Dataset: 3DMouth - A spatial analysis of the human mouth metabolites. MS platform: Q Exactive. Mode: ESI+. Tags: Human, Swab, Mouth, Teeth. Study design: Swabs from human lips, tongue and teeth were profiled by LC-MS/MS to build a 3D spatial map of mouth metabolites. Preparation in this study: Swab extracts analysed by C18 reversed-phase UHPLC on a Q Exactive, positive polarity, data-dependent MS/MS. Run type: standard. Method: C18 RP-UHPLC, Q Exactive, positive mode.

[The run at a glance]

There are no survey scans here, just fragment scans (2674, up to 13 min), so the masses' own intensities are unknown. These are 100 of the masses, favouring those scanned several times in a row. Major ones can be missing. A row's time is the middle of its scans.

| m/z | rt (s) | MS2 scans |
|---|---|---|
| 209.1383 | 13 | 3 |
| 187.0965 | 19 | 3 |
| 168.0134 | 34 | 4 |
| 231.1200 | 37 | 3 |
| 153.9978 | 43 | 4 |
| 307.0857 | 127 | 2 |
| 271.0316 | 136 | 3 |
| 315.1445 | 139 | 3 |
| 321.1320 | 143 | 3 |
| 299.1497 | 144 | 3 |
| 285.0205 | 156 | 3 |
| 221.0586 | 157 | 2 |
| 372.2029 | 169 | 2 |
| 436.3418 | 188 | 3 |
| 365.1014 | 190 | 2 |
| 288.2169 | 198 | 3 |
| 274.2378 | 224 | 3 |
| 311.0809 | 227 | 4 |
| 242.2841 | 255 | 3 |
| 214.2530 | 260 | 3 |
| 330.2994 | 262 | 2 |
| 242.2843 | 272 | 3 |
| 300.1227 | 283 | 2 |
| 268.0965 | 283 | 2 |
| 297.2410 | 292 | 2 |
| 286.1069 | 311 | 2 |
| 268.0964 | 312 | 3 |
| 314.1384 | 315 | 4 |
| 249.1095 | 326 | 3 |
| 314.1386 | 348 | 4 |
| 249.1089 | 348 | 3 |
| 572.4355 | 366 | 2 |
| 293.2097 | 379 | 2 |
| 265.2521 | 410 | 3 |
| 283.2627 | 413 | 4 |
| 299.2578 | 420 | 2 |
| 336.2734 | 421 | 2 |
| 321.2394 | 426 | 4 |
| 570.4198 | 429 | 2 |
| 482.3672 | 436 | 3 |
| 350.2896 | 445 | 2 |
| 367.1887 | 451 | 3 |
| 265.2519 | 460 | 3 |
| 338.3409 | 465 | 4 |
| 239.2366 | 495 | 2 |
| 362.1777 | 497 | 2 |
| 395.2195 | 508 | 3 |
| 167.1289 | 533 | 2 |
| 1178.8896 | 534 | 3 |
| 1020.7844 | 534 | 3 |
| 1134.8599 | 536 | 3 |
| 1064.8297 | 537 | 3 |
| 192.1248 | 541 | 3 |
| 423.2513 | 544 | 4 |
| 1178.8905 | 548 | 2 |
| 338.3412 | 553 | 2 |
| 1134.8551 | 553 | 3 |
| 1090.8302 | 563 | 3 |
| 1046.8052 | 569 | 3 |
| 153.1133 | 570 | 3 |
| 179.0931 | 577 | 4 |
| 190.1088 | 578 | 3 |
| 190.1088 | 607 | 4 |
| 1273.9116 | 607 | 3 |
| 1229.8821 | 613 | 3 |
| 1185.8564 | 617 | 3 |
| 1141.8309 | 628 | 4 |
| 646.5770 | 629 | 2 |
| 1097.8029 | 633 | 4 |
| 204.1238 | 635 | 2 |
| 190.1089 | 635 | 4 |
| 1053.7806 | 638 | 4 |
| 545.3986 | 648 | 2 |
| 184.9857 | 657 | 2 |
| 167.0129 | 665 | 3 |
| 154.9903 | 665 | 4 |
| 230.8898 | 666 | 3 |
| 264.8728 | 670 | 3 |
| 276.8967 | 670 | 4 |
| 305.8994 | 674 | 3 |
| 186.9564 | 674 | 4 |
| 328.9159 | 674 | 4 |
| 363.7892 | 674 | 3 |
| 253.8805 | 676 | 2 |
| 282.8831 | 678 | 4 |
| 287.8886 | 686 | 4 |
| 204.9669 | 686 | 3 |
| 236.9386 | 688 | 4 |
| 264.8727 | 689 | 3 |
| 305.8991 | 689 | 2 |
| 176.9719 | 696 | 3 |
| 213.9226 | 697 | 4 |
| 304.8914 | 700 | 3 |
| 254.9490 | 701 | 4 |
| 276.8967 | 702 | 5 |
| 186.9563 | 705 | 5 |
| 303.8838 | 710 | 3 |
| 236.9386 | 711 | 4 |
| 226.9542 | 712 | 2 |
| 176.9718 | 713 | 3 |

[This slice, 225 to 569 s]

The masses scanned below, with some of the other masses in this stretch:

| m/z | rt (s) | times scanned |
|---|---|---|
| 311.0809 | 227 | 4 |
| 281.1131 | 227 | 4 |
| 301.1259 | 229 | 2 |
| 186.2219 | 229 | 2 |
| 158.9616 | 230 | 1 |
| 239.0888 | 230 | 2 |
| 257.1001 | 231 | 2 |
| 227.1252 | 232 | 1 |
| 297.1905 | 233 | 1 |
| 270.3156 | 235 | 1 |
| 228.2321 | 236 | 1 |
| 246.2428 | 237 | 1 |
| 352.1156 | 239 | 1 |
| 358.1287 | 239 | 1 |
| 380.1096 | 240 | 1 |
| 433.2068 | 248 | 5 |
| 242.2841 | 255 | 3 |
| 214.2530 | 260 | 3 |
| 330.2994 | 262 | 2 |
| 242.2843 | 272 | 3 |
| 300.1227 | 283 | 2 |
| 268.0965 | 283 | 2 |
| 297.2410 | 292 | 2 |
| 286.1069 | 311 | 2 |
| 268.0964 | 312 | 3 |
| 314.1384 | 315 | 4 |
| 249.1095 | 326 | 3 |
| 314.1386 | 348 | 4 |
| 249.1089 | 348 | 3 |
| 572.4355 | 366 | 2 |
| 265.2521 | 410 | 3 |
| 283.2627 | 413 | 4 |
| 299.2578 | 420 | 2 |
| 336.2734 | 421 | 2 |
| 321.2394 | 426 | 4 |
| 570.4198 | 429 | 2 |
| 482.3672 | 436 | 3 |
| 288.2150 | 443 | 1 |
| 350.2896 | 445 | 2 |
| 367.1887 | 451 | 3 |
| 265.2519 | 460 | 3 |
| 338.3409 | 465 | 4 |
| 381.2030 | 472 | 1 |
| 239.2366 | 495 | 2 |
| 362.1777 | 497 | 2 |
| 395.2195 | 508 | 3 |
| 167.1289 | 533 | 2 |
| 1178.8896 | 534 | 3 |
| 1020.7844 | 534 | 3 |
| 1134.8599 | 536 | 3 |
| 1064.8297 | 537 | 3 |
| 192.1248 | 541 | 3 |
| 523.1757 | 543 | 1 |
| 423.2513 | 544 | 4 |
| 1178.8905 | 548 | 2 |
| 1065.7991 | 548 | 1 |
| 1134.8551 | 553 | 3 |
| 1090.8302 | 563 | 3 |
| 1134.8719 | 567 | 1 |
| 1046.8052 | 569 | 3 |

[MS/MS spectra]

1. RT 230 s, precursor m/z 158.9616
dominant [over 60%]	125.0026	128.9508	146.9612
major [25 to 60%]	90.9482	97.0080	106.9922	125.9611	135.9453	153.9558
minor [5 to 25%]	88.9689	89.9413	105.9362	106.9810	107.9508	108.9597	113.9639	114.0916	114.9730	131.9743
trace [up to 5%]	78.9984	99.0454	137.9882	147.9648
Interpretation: Likely salt cluster ion. (p = 0.80)

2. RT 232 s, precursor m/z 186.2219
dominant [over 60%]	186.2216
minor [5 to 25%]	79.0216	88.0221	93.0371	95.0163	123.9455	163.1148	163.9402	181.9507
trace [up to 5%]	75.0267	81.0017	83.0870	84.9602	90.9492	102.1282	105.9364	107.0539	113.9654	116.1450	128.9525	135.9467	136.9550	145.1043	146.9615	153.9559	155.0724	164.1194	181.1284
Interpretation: Best ion formula, uncertain: C12H28N+. May be an in-source fragment.

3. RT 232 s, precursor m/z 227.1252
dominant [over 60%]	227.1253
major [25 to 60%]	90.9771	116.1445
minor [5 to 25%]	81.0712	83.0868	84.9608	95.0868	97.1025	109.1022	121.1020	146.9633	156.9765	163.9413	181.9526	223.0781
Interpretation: Likely inorganic or metal-containing ion. This scan alone may not settle the call. (p = 0.78)

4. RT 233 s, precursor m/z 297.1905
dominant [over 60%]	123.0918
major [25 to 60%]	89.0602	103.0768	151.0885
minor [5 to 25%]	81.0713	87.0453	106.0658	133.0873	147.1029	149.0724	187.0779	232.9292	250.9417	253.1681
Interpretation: Best ion formula, uncertain: C13H29O7+. Some main peaks are unassigned, so the spectrum may be mixed.

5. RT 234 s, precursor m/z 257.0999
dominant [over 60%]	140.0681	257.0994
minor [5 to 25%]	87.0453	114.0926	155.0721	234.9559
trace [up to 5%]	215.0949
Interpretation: The ion is C10H18NaO6+. This ion alone may not settle the call.

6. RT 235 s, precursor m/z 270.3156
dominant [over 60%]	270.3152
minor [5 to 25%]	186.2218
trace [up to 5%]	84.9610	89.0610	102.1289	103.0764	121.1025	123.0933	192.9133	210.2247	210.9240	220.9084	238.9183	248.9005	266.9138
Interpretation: The ion is C18H40N+. This scan alone may not settle the call.

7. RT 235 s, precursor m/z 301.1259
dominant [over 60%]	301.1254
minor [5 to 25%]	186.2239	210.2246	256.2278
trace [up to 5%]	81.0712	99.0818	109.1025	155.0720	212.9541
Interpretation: By mass alone: 109.1025 C8H13+, 81.0712 C6H9+.

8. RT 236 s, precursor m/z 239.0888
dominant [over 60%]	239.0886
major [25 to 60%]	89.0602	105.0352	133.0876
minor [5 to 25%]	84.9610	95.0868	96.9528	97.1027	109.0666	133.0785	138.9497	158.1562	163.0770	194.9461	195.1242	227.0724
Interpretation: [M+Na]+ of C10H16O5; best candidate, uncertain: Lactone G (AA-DEG), O=C1CCCCC(=O)OCCOCCO1. This ion alone may not settle the call. (p = 0.58).
Fragment ions: 89.0602 C4H9O2+; 95.0868 C7H11+; 97.1027 C7H13+; 105.0352 C7H5O+; 109.0666 C7H9O+; 133.0876 C6H13O3+; 163.0770 C10H11O2+; 239.0886 C10H16NaO5+ precursor

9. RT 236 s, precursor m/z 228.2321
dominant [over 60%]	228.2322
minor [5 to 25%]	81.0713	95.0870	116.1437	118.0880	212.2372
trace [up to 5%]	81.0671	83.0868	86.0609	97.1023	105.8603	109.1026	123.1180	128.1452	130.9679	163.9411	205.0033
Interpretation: Best ion formula, uncertain: C14H30NO+. This scan alone may not settle the call. (p = 0.76).
Fragment ions: 81.0713 C6H9+; 83.0868 C6H11+; 86.0609 C4H8NO+; 95.0870 C7H11+; 97.1023 C7H13+; 109.1026 C8H13+; 116.1437 C7H18N+; 123.1180 C9H15+; 128.1452 C8H18N+; 228.2322 C14H30NO+ precursor

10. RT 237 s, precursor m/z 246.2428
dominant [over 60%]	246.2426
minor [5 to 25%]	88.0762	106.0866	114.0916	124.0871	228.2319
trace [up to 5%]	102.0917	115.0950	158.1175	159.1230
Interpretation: Best ion formula, uncertain: C14H32NO2+. (p = 0.88).
Fragment ions: 88.0762 C4H10NO+; 102.0917 C5H12NO+; 106.0866 C4H12NO2+; 114.0916 C6H12NO+; 228.2319 C14H30NO+ (loss of H2O); 246.2426 C14H32NO2+ precursor

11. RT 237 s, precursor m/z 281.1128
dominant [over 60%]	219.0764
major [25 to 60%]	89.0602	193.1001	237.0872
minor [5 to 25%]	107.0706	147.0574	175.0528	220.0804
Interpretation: Candidate ion formulas, none certain: C13H17N2O5+, score 0.53. If right, neutral C13H16N2O5, [M+H]+. Under C13H17N2O5+: assigned product ions: 237.0872 C11H13N2O4+, 219.0764 C11H11N2O3+, 193.1001 C10H13N2O2+, 175.0528 C9H7N2O2+, 147.0574 C8H7N2O+, 107.0706 C4H11O3+, 89.0602 C4H9O2+.

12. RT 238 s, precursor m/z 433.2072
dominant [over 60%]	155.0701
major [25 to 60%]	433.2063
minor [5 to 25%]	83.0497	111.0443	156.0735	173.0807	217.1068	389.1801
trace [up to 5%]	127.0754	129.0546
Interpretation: [M+H]+ of C20H32O10; best candidate, uncertain: 1,4,7,14,17,20-hexaoxacyclohexacosane-8,13,21,26-tetrone, O=C1CCCCC(=O)OCCOCCOC(=O)CCCCC(=O)OCCOCCO1. (p = 0.67).
Candidates for C20H32O10 [M+H]+, with the chance of each: 1,4,7,14,17,20-hexaoxacyclohexacosane-8,13,21,26-tetrone, O=C1CCCCC(=O)OCCOCCOC(=O)CCCCC(=O)OCCOCCO1 (0.67); other (0.33)
Fragment ions: 83.0497 C5H7O+; 111.0443 C6H7O2+; 127.0754 C7H11O2+; 129.0546 C6H9O3+; 155.0701 C8H11O3+; 173.0807 C8H13O4+; 217.1068 C10H17O5+; 389.1801 C18H29O9+ (loss of C2H4O); 433.2063 C20H33O10+ precursor

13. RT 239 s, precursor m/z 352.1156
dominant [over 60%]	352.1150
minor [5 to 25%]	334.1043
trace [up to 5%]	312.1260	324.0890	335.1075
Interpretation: Ion C18H19NNaO5+, likely [M+Na]+ of C18H19NO5; structure open. (p = 0.74).
Fragment ions: 312.1260 C18H18NO4+ (loss of HNaO); 324.0890 C16H15NNaO5+ (loss of C2H4); 334.1043 C18H17NNaO4+ (loss of H2O); 352.1150 C18H19NNaO5+ precursor

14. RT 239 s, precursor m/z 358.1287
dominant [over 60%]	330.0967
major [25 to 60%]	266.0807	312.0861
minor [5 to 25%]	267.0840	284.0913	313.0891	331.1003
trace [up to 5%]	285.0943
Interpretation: Ion C19H20NO6+, likely [M+H]+ of C19H19NO6; structure open. (p = 0.88).
Candidates for C19H19NO6 [M+H]+, with the chance of each: CCOC(=O)c1cn2c(cc1=O)-c1cc3c(cc1CC2)OCC(O)CO3 (0.10); other (0.90)
Fragment ions: 266.0807 C16H12NO3+ (loss of C3H8O3); 284.0913 C16H14NO4+ (loss of C3H6O2); 312.0861 C17H14NO5+ (loss of C2H6O); 330.0967 C17H16NO6+ (loss of C2H4)

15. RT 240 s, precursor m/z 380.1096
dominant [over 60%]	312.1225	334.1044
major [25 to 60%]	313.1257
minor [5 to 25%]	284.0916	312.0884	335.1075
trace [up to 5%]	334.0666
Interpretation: Comes out with scan 14, and together they fit one molecule, C19H19NO6, as [M+H]+ there and [M+Na]+ here. That would make the ion C19H19NNaO6+.
Fragment ions: 334.0666 C17H13NNaO5+ (loss of C2H6O); 334.1044 C18H17NNaO4+ (loss of CH2O2)

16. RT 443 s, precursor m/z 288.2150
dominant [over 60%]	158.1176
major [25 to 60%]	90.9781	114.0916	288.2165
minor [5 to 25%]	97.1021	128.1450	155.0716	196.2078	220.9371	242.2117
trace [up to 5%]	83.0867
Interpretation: Neutral losses: CH2O2 to 242.2117. By mass alone: 128.1450 C8H18N+, 97.1021 C7H13+.

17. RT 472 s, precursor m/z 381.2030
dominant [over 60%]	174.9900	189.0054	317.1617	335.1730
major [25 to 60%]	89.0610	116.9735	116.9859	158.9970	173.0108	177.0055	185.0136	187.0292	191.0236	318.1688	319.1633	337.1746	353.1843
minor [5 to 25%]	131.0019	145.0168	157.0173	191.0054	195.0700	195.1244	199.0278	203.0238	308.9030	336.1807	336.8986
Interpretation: Neutral losses: CH3NO to 336.1807. By mass alone: 89.0610 C4H9O2+.

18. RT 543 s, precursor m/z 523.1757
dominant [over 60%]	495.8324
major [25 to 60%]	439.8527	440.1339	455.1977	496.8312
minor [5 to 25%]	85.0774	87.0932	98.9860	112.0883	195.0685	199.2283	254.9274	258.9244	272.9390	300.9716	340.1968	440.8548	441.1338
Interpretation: By mass alone: 87.0932 C4H11N2+, 85.0774 C4H9N2+.

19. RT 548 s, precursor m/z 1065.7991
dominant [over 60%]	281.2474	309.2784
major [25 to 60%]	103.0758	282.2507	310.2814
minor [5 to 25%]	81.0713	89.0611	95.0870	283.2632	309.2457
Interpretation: By mass alone: 95.0870 C7H11+, 89.0611 C4H9O2+, 81.0713 C6H9+.

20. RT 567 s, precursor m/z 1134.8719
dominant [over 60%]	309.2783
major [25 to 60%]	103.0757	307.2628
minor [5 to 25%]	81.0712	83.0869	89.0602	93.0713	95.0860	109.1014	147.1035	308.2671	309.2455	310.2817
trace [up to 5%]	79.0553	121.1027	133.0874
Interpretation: By mass alone: 93.0713 C7H9+, 89.0602 C4H9O2+, 83.0869 C6H11+, 81.0712 C6H9+.

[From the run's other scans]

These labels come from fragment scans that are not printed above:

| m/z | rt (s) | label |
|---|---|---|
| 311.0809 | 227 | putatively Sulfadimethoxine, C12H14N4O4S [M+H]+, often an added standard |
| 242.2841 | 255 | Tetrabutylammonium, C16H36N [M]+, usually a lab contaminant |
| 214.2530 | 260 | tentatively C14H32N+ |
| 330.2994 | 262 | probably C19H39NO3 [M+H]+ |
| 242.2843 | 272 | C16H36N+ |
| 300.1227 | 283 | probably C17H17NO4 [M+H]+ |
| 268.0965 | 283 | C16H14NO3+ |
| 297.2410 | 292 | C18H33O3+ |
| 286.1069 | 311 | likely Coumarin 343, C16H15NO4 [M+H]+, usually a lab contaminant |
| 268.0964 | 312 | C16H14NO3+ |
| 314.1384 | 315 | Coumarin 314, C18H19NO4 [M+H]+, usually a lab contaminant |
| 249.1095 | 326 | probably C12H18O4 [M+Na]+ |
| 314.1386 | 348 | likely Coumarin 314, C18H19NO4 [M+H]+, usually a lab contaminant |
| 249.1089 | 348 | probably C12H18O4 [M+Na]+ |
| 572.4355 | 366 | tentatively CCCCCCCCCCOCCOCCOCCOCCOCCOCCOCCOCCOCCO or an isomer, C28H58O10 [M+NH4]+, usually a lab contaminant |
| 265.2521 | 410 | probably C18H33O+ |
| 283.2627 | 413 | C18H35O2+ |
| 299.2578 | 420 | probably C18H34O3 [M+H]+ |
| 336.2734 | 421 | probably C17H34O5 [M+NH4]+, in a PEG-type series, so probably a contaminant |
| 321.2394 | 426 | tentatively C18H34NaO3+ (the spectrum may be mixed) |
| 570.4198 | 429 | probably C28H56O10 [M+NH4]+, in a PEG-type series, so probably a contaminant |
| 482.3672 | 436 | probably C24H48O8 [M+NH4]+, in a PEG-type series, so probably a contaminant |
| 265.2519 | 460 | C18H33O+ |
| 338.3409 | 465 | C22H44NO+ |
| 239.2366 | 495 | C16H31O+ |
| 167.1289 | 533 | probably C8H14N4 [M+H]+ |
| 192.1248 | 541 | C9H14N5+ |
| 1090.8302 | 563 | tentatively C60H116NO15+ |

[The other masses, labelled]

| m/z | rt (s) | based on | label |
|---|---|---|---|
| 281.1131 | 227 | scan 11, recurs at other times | unassigned (perhaps background, or a peak's tail) |
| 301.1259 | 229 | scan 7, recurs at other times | unassigned (perhaps background, or a peak's tail) |
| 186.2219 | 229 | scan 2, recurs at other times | tentatively C12H28N+ (perhaps background, or a peak's tail) |
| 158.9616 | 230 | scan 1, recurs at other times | probably a salt cluster ion (perhaps background, or a peak's tail) |
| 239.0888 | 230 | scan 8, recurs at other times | tentatively Lactone G (AA-DEG), C10H16O5 [M+Na]+, usually a lab contaminant (perhaps background, or a peak's tail) |
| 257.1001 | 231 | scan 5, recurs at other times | probably C10H18NaO6+ (perhaps background, or a peak's tail) |
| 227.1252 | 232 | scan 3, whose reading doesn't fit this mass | unassigned |
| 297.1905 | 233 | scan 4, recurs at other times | tentatively C13H29O7+ (the spectrum may be mixed) (perhaps background, or a peak's tail) |
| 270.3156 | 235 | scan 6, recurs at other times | probably C18H40N+ (perhaps background, or a peak's tail) |
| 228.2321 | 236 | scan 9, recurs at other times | tentatively C14H30NO+ (perhaps background, or a peak's tail) |
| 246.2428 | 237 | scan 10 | tentatively C14H32NO2+ |
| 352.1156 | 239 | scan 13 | probably C18H19NO5 [M+Na]+ |
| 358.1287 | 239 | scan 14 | probably C19H19NO6 [M+H]+ |
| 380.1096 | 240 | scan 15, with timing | probably [M+Na]+ of the molecule that gives 358.1287 (C19H19NO6) |
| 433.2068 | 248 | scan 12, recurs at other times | tentatively 1,4,7,14,17,20-hexaoxacyclohexacosane-8,13,21,26-tetrone, C20H32O10 [M+H]+, usually a lab contaminant (perhaps background, or a peak's tail) |
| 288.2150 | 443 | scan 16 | unassigned |
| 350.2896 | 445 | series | probably an ethoxylated polymer, in a series 44.026 Da apart in neutral mass |
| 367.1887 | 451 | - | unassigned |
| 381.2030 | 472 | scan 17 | unassigned |
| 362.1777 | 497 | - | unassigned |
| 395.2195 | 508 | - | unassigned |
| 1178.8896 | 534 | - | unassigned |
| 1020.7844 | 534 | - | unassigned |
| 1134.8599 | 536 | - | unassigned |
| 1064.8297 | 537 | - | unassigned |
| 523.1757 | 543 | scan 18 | unassigned |
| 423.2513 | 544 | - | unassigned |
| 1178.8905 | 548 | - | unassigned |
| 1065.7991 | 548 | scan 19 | unassigned |
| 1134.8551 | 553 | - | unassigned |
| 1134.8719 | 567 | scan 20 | unassigned |
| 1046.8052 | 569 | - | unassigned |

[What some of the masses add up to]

- At 239 s, 2 masses probably come from one molecule, C19H19NO6: 358.1287 [M+H]+ and 380.1096 [M+Na]+.